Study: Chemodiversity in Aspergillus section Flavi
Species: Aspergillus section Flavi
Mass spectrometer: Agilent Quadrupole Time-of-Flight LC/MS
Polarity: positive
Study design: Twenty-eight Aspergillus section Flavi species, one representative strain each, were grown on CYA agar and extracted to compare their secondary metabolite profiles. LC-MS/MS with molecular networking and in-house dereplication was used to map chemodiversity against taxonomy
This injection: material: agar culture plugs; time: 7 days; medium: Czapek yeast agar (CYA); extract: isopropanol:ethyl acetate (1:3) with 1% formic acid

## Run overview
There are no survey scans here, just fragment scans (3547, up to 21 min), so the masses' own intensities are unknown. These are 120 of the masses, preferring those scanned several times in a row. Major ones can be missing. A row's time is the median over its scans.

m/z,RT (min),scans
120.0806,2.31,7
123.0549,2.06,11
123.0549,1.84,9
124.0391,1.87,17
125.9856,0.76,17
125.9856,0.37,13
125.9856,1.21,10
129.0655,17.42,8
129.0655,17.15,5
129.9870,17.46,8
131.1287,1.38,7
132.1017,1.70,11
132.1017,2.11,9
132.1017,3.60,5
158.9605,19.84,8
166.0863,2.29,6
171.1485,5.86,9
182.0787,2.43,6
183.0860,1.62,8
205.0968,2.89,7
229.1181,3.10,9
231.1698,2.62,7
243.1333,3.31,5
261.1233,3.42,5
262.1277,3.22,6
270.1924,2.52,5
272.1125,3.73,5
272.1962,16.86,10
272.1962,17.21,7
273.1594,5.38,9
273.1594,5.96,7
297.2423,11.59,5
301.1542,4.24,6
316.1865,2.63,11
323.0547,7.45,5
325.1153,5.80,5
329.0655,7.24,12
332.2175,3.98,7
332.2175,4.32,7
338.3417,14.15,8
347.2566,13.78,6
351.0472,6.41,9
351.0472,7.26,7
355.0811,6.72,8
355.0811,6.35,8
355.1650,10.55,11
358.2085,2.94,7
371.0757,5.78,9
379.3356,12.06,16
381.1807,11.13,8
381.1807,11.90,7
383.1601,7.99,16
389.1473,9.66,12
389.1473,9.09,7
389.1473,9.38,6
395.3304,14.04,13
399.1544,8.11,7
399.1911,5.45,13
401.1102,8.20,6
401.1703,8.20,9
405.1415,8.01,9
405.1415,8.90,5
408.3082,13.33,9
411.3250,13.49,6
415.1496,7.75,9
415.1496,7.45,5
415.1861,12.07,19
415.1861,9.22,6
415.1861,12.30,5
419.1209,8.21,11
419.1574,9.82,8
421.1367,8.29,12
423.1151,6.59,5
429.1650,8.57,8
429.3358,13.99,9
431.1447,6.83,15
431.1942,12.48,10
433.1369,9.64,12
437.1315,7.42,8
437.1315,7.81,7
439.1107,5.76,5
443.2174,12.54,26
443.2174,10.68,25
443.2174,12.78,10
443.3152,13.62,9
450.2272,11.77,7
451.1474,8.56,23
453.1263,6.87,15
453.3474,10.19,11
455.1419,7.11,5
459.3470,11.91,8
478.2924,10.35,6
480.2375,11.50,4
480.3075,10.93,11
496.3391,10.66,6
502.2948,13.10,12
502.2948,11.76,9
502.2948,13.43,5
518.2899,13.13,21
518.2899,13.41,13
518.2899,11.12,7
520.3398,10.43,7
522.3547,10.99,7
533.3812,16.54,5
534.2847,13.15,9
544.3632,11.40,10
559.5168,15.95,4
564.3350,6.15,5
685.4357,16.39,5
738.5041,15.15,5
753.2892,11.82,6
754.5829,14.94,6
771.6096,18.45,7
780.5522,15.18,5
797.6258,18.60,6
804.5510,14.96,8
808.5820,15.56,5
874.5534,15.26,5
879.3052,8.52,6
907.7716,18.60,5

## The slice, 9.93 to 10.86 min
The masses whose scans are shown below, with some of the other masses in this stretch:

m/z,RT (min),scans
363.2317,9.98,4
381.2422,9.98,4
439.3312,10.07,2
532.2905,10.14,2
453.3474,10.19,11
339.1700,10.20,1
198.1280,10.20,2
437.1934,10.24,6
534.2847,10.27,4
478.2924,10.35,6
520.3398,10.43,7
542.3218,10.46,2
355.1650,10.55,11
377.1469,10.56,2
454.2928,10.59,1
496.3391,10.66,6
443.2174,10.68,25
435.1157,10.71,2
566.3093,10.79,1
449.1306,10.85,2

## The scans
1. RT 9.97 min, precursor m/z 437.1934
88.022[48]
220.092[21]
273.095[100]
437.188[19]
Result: Best ion formula, uncertain: C24H30NaO6+. This scan alone may not settle the call. Much of the strong signal is not assigned to this ion.

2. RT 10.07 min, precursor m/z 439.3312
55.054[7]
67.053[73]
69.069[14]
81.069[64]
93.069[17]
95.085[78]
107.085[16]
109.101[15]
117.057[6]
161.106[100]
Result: Best ion formula, uncertain: C28H43N2O2+. (p = 0.54).
Fragment ions: 55.054: C4H7+ | 67.053: C5H7+ | 81.069: C6H9+ | 93.069: C7H9+ | 95.085: C7H11+ | 107.085: C8H11+ | 109.101: C8H13+ | 161.106: C10H13N2+

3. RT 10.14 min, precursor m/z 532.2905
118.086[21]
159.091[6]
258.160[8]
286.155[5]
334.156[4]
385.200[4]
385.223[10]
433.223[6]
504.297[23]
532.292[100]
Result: Best ion formula, uncertain: C30H38N5O4+. (p = 0.83).
Fragment ions: 118.086: C5H12NO2+ | 159.091: C10H11N2+ | 258.160: C15H20N3O+ | 286.155: C16H20N3O2+ | 385.200: C24H25N4O+ | 385.223: C21H29N4O3+ | 433.223: C25H29N4O3+ (C5H9NO lost) | 504.297: C29H38N5O3+ (CO lost) | 532.292: precursor

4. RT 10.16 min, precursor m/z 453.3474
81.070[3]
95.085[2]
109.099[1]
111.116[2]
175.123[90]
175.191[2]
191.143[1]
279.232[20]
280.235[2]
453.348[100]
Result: Best ion formula, uncertain: C29H45N2O2+. (p = 0.82).
Fragment ions: 175.123: C11H15N2+ | 279.232: C18H31O2+ | 453.348: precursor

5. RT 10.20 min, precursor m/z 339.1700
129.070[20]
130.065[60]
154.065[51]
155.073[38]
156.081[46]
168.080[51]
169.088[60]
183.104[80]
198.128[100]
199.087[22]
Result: Likely formula C20H22N2O3 ([M+H]+, ion C20H23N2O3+). (p = 0.99).
Fragment ions: 129.070: C10H9+ | 130.065: C9H8N+ | 154.065: C11H8N+ | 155.073: C11H9N+• | 156.081: C11H10N+ | 168.080: C12H10N+ | 169.088: C12H11N+• | 183.104: C13H13N+• | 198.128: C14H16N+ | 199.087: C12H11N2O+

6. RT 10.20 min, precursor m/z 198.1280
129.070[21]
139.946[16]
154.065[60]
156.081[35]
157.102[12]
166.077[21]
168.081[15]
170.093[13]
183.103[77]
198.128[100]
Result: The ion is C14H16N+. (p = 0.99).
Fragment ions: 129.070: C10H9+ (C4H7N lost) | 154.065: C11H8N+ (C3H8 lost) | 156.081: C11H10N+ (C3H6 lost) | 157.102: C12H13+ (C2H3N lost) | 166.077: C13H10+• | 168.081: C12H10N+ (C2H6 lost) | 183.103: C13H13N+• | 198.128: precursor

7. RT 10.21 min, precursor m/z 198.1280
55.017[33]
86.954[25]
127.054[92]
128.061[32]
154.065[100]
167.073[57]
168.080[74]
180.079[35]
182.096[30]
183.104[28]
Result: The ion is C14H16N+. (p = 0.94).
Fragment ions: 127.054: C10H7+ (C4H9N lost) | 154.065: C11H8N+ (C3H8 lost) | 168.080: C12H10N+ (C2H6 lost) | 182.096: C13H12N+ (CH4 lost) | 183.104: C13H13N+•

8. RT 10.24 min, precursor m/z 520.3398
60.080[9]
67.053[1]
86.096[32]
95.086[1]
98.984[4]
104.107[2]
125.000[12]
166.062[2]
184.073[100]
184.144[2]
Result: Level 3: LPC 18:2 | C26H50NO7P | [M+H]+. Double-bond position and branching are not determined.
Fragment ions: 60.080: C3H10N+ | 86.096: C5H12N+ | 125.000: C2H6O4P+ | 184.073: C5H15NO4P+

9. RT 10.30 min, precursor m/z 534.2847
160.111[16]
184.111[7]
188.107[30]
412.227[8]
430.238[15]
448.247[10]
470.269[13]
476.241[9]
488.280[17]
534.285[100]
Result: Best ion formula, uncertain: C32H40NO6+. (p = 0.83).
Fragment ions: 160.111: C11H14N+ | 184.111: C13H14N+ | 188.107: C12H14NO+ | 412.227: C28H30NO2+ | 430.238: C28H32NO3+ | 448.247: C28H34NO4+ (C4H6O2 lost) | 470.269: C31H36NO3+ (CH2O2 + H2O lost) | 476.241: C29H34NO5+ (C3H6O lost) | 488.280: C31H38NO4+ (CH2O2 lost) | 534.285: precursor

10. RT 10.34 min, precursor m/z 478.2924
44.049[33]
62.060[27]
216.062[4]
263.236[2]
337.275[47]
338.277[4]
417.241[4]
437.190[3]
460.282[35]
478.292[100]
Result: lysophosphatidylethanolamine; LPE 18:2; C23H44NO7P; [M+H]+.
Fragment ions: 44.049: C2H6N+ | 62.060: C2H8NO+ | 263.236: C18H31O+ | 337.275: C21H37O3+ | 417.241: C21H38O6P+ (C2H7NO lost) | 460.282: C23H43NO6P+ (H2O lost) | 478.292: precursor

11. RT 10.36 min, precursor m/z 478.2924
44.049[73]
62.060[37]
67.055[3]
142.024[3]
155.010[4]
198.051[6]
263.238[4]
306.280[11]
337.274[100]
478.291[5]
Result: Level 3: LPE 18:2 | C23H44NO7P | [M+H]+. Double-bond position and branching are not determined.
Fragment ions: 44.049: C2H6N+ | 62.060: C2H8NO+ | 337.274: C21H37O3+ | 478.291: precursor

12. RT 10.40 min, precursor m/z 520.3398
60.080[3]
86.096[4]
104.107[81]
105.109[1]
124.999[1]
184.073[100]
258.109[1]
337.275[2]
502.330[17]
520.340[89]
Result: Fragments are those of a lysophosphatidylcholine. Mass fits LPC 18:2, C26H50NO7P, as [M+H]+. Double-bond position and branching are not determined.
Fragment ions: 86.096: C5H12N+ | 104.107: C5H14NO+ | 184.073: C5H15NO4P+ | 502.330: C26H49NO6P+ (H2O lost) | 520.340: precursor

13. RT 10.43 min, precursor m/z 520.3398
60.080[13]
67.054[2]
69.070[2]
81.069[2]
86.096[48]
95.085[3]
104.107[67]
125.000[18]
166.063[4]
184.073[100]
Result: Fragments are those of a lysophosphatidylcholine. Mass fits LPC 18:2, C26H50NO7P, as [M+H]+.
Fragment ions: 60.080: C3H10N+ | 86.096: C5H12N+ | 104.107: C5H14NO+ | 125.000: C2H6O4P+ | 166.063: C5H13NO3P+ | 184.073: C5H15NO4P+

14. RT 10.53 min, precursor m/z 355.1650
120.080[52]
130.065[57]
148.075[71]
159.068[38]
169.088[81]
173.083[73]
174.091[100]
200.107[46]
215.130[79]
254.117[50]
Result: Tentatively Asperorydine H, CNc1cccc2c1C(=O)C1C3C(O)=C(C(C)=O)C(=O)N3C(C)(C)C1C2 (C20H22N2O4, [M+H]+). (p = 0.56).
Fragment ions: 120.080: C8H10N+ | 130.065: C9H8N+ | 148.075: C9H10NO+ | 159.068: C10H9NO+• | 169.088: C12H11N+• | 173.083: C11H11NO+• | 174.091: C11H12NO+ | 200.107: C13H14NO+ | 215.130: C14H17NO+• | 254.117: C16H16NO2+
Possible structures for C20H22N2O4 [M+H]+ (probability): Asperorydine H, CNc1cccc2c1C(=O)C1C3C(O)=C(C(C)=O)C(=O)N3C(C)(C)C1C2 0.56 | none of these 0.44

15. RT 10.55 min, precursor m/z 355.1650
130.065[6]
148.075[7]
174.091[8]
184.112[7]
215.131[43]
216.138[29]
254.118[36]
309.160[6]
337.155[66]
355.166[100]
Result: Tentatively Asperorydine H, CNc1cccc2c1C(=O)C1C3C(O)=C(C(C)=O)C(=O)N3C(C)(C)C1C2 (C20H22N2O4, [M+H]+). (p = 0.66).
Fragment ions: 130.065: C9H8N+ | 148.075: C9H10NO+ | 174.091: C11H12NO+ | 184.112: C13H14N+ | 215.131: C14H17NO+• | 216.138: C14H18NO+ | 254.118: C16H16NO2+ | 309.160: C19H21N2O2+ (CH2O2 lost) | 337.155: C20H21N2O3+ (H2O lost) | 355.166: precursor
Possible structures for C20H22N2O4 [M+H]+ (probability): Asperorydine H, CNc1cccc2c1C(=O)C1C3C(O)=C(C(C)=O)C(=O)N3C(C)(C)C1C2 0.66 | none of these 0.34

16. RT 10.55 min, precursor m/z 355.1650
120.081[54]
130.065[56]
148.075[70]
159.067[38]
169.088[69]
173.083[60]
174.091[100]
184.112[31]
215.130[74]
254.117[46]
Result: Tentatively Asperorydine H, CNc1cccc2c1C(=O)C1C3C(O)=C(C(C)=O)C(=O)N3C(C)(C)C1C2 (C20H22N2O4, [M+H]+). (p = 0.55).
Fragment ions: 120.081: C8H10N+ | 130.065: C9H8N+ | 148.075: C9H10NO+ | 159.067: C10H9NO+• | 169.088: C12H11N+• | 173.083: C11H11NO+• | 174.091: C11H12NO+ | 184.112: C13H14N+ | 215.130: C14H17NO+• | 254.117: C16H16NO2+
Possible structures for C20H22N2O4 [M+H]+ (probability): Asperorydine H, CNc1cccc2c1C(=O)C1C3C(O)=C(C(C)=O)C(=O)N3C(C)(C)C1C2 0.55 | none of these 0.45

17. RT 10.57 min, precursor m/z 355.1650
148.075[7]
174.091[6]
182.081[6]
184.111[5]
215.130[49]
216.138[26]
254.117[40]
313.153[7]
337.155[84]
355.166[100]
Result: Tentatively Asperorydine H, CNc1cccc2c1C(=O)C1C3C(O)=C(C(C)=O)C(=O)N3C(C)(C)C1C2 (C20H22N2O4, [M+H]+). (p = 0.65).
Fragment ions: 148.075: C9H10NO+ | 174.091: C11H12NO+ | 182.081: C9H12NO3+ | 215.130: C14H17NO+• | 216.138: C14H18NO+ | 254.117: C16H16NO2+ | 313.153: C18H21N2O3+ (C2H2O lost) | 337.155: C20H21N2O3+ (H2O lost) | 355.166: precursor
Possible structures for C20H22N2O4 [M+H]+ (probability): Asperorydine H, CNc1cccc2c1C(=O)C1C3C(O)=C(C(C)=O)C(=O)N3C(C)(C)C1C2 0.65 | none of these 0.35

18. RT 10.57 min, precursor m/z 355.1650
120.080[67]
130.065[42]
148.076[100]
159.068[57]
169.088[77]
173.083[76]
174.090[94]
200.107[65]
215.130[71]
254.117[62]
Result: Tentatively Asperorydine H, CNc1cccc2c1C(=O)C1C3C(O)=C(C(C)=O)C(=O)N3C(C)(C)C1C2 (C20H22N2O4, [M+H]+). (p = 0.55).
Fragment ions: 120.080: C8H10N+ | 130.065: C9H8N+ | 148.076: C9H10NO+ | 159.068: C10H9NO+• | 169.088: C12H11N+• | 173.083: C11H11NO+• | 200.107: C13H14NO+ | 215.130: C14H17NO+• | 254.117: C16H16NO2+
Possible structures for C20H22N2O4 [M+H]+ (probability): Asperorydine H, CNc1cccc2c1C(=O)C1C3C(O)=C(C(C)=O)C(=O)N3C(C)(C)C1C2 0.55 | none of these 0.45

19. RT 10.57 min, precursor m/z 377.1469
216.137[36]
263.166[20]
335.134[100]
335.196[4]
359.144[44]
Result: Elutes with scan 14, and together they fit one molecule, C20H22N2O4, as [M+H]+ there and [M+Na]+ here. The ion is then C20H22N2NaO4+.

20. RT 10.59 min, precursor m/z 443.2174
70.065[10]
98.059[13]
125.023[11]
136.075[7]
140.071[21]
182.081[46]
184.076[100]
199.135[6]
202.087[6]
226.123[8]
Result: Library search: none. Formula candidates: C24H31N2O6+, score 0.68. The first would be C24H30N2O6 as [M+H]+. If C24H31N2O6+: assigned product ions: 226.123 C15H16NO+, 202.087 C12H12NO2+, 184.076 C12H10NO+, 182.081 C9H12NO3+, 140.071 C7H10NO2+, 136.075 C8H10NO+, 125.023 C6H5O3+, 98.059 C5H8NO+, 70.065 C4H8N+.

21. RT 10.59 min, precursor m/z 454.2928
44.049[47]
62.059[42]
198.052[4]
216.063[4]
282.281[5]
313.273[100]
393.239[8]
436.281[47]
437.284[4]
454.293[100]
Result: lysophosphatidylethanolamine; LPE 16:0; C21H44NO7P; [M+H]+.
Fragment ions: 44.049: C2H6N+ | 62.059: C2H8NO+ | 216.063: C5H15NO6P+ | 313.273: C19H37O3+ | 393.239: C19H38O6P+ (C2H7NO lost) | 436.281: C21H43NO6P+ (H2O lost) | 454.293: precursor

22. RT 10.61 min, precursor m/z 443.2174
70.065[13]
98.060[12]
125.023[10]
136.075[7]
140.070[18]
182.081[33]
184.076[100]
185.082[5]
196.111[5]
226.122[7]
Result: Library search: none. Formula candidates: C24H31N2O6+, score 0.73. The first would be C24H30N2O6 as [M+H]+. If C24H31N2O6+: fragments: 226.122 C15H16NO+, 196.111 C14H14N+, 184.076 C12H10NO+, 182.081 C9H12NO3+, 140.070 C7H10NO2+, 136.075 C8H10NO+, 125.023 C6H5O3+, 98.060 C5H8NO+, 70.065 C4H8N+.

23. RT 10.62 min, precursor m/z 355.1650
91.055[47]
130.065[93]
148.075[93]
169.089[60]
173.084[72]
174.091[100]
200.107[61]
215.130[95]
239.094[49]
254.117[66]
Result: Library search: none. Formula candidates: C20H23N2O4+, score 0.79. The first would be C20H22N2O4 as [M+H]+. If C20H23N2O4+: fragments: 254.117 C16H16NO2+, 200.107 C13H14NO+, 174.091 C11H12NO+, 148.075 C9H10NO+, 130.065 C9H8N+, 91.055 C7H7+.

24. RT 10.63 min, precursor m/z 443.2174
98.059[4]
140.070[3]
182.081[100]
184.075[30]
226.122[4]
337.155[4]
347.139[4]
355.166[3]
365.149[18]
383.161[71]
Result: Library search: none. Formula candidates: C24H31N2O6+, score 0.90. The first would be C24H30N2O6 as [M+H]+. If C24H31N2O6+: assigned product ions: 383.161 C21H23N2O5+, 365.149 C21H21N2O4+, 347.139 C21H19N2O3+, 337.155 C20H21N2O3+, 226.122 C15H16NO+, 184.075 C12H10NO+, 182.081 C9H12NO3+.

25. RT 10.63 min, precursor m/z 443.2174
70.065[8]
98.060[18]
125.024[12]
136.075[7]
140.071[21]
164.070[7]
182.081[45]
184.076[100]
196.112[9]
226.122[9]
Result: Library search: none. Formula candidates: C24H31N2O6+, score 0.66. The first would be C24H30N2O6 as [M+H]+. If C24H31N2O6+: peaks explained: 226.122 C15H16NO+, 196.112 C14H14N+, 184.076 C12H10NO+, 182.081 C9H12NO3+, 164.070 C9H10NO2+, 140.071 C7H10NO2+, 136.075 C8H10NO+, 125.024 C6H5O3+, 98.060 C5H8NO+, 70.065 C4H8N+.

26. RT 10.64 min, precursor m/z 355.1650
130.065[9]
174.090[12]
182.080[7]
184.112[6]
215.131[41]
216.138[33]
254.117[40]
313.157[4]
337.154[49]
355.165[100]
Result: Tentatively Asperorydine H, CNc1cccc2c1C(=O)C1C3C(O)=C(C(C)=O)C(=O)N3C(C)(C)C1C2 (C20H22N2O4, [M+H]+). (p = 0.64).
Fragment ions: 130.065: C9H8N+ | 182.080: C9H12NO3+ | 184.112: C13H14N+ | 215.131: C14H17NO+• | 216.138: C14H18NO+ | 254.117: C16H16NO2+ | 337.154: C20H21N2O3+ (H2O lost) | 355.165: precursor
Possible structures for C20H22N2O4 [M+H]+ (probability): Asperorydine H, CNc1cccc2c1C(=O)C1C3C(O)=C(C(C)=O)C(=O)N3C(C)(C)C1C2 0.64 | none of these 0.36

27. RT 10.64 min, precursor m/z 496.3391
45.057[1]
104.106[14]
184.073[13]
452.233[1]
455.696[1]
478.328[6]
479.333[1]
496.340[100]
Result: [M+H]+ of LPC 16:0, C24H50NO7P (rule-based lipid annotation).
Fragment ions: 104.106: C5H14NO+ | 184.073: C5H15NO4P+ | 478.328: C24H49NO6P+ (H2O lost) | 496.340: precursor

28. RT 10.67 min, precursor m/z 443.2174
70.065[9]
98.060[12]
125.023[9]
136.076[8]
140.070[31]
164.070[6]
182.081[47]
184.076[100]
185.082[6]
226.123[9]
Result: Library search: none. Formula candidates: C24H31N2O6+, score 0.61. The first would be C24H30N2O6 as [M+H]+. If C24H31N2O6+: fragment formulas: 226.123 C15H16NO+, 184.076 C12H10NO+, 182.081 C9H12NO3+, 164.070 C9H10NO2+, 140.070 C7H10NO2+, 136.076 C8H10NO+, 125.023 C6H5O3+, 98.060 C5H8NO+, 70.065 C4H8N+.

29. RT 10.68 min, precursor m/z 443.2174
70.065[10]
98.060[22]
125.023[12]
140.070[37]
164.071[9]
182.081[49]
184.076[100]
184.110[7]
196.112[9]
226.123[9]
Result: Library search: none. Formula: undetermined. By mass alone: 125.023 C6H5O3+, 98.060 C5H8NO+, 70.065 C4H8N+.

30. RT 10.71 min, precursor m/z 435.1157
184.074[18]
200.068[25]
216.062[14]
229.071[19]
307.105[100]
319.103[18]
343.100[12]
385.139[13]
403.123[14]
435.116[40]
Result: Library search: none. Formula candidates: C18H19N4O9+, score 0.12.

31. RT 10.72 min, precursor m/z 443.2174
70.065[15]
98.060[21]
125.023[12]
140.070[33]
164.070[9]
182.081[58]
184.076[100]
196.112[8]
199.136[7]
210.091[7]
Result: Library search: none. Formula candidates: C24H31N2O6+, score 0.72. The first would be C24H30N2O6 as [M+H]+. If C24H31N2O6+: fragments: 210.091 C14H12NO+, 196.112 C14H14N+, 184.076 C12H10NO+, 182.081 C9H12NO3+, 164.070 C9H10NO2+, 140.070 C7H10NO2+, 125.023 C6H5O3+, 98.060 C5H8NO+, 70.065 C4H8N+.

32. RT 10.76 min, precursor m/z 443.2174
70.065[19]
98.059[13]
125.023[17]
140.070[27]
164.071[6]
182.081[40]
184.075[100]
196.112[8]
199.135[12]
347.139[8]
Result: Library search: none. Formula: undetermined. By mass alone: 140.070 C7H10NO2+, 125.023 C6H5O3+, 70.065 C4H8N+. Commonly read as 70.065 (proline immonium), though other structures fit.

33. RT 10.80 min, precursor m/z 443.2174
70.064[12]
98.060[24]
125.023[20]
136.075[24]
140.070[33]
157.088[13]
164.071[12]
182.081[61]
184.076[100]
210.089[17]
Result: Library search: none. Formula: undetermined. By mass alone: 136.075 C8H10NO+. Commonly read as 136.075 (tyrosine immonium), though other structures fit.

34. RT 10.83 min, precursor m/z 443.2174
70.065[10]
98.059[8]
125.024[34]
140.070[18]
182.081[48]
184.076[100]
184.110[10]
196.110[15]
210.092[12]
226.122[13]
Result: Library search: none. Formula: undetermined. By mass alone: 125.024 C6H5O3+, 70.065 C4H8N+.

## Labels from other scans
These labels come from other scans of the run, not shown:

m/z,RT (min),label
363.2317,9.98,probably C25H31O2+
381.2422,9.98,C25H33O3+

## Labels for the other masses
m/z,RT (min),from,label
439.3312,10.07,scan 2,tentatively C28H43N2O2+
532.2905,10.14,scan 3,tentatively C30H38N5O4+
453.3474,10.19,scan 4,tentatively C29H45N2O2+
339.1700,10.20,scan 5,probably C20H22N2O3 [M+H]+
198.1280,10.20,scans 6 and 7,C14H16N+
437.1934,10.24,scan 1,tentatively C24H30NaO6+ (the spectrum may be mixed)
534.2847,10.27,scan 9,tentatively C32H40NO6+
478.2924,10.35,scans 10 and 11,"LPE 18:2, C23H44NO7P [M+H]+"
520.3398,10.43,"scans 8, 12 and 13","LPC 18:2, C26H50NO7P [M+H]+"
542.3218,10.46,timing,probably [M+Na]+ of the molecule that gives 520.3398 (LPC 18:2)
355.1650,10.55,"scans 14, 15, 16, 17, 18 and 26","tentatively Asperorydine H, C20H22N2O4 [M+H]+"
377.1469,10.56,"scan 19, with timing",probably [M+Na]+ of the molecule that gives 355.1650 (tentatively Asperorydine H)
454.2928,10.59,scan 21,"LPE 16:0, C21H44NO7P [M+H]+"
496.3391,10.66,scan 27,"LPC 16:0, C24H50NO7P [M+H]+"
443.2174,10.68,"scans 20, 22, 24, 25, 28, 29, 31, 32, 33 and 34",not assigned
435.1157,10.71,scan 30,not assigned
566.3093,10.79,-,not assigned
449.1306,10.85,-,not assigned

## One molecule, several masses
- At 10.43 min, 2 masses probably come from one molecule, LPC 18:2 (C26H50NO7P): 520.3398 [M+H]+ and 542.3218 [M+Na]+.
- At 10.55 min, 2 masses probably come from one molecule, tentatively Asperorydine H (C20H22N2O4): 355.1650 [M+H]+ and 377.1469 [M+Na]+.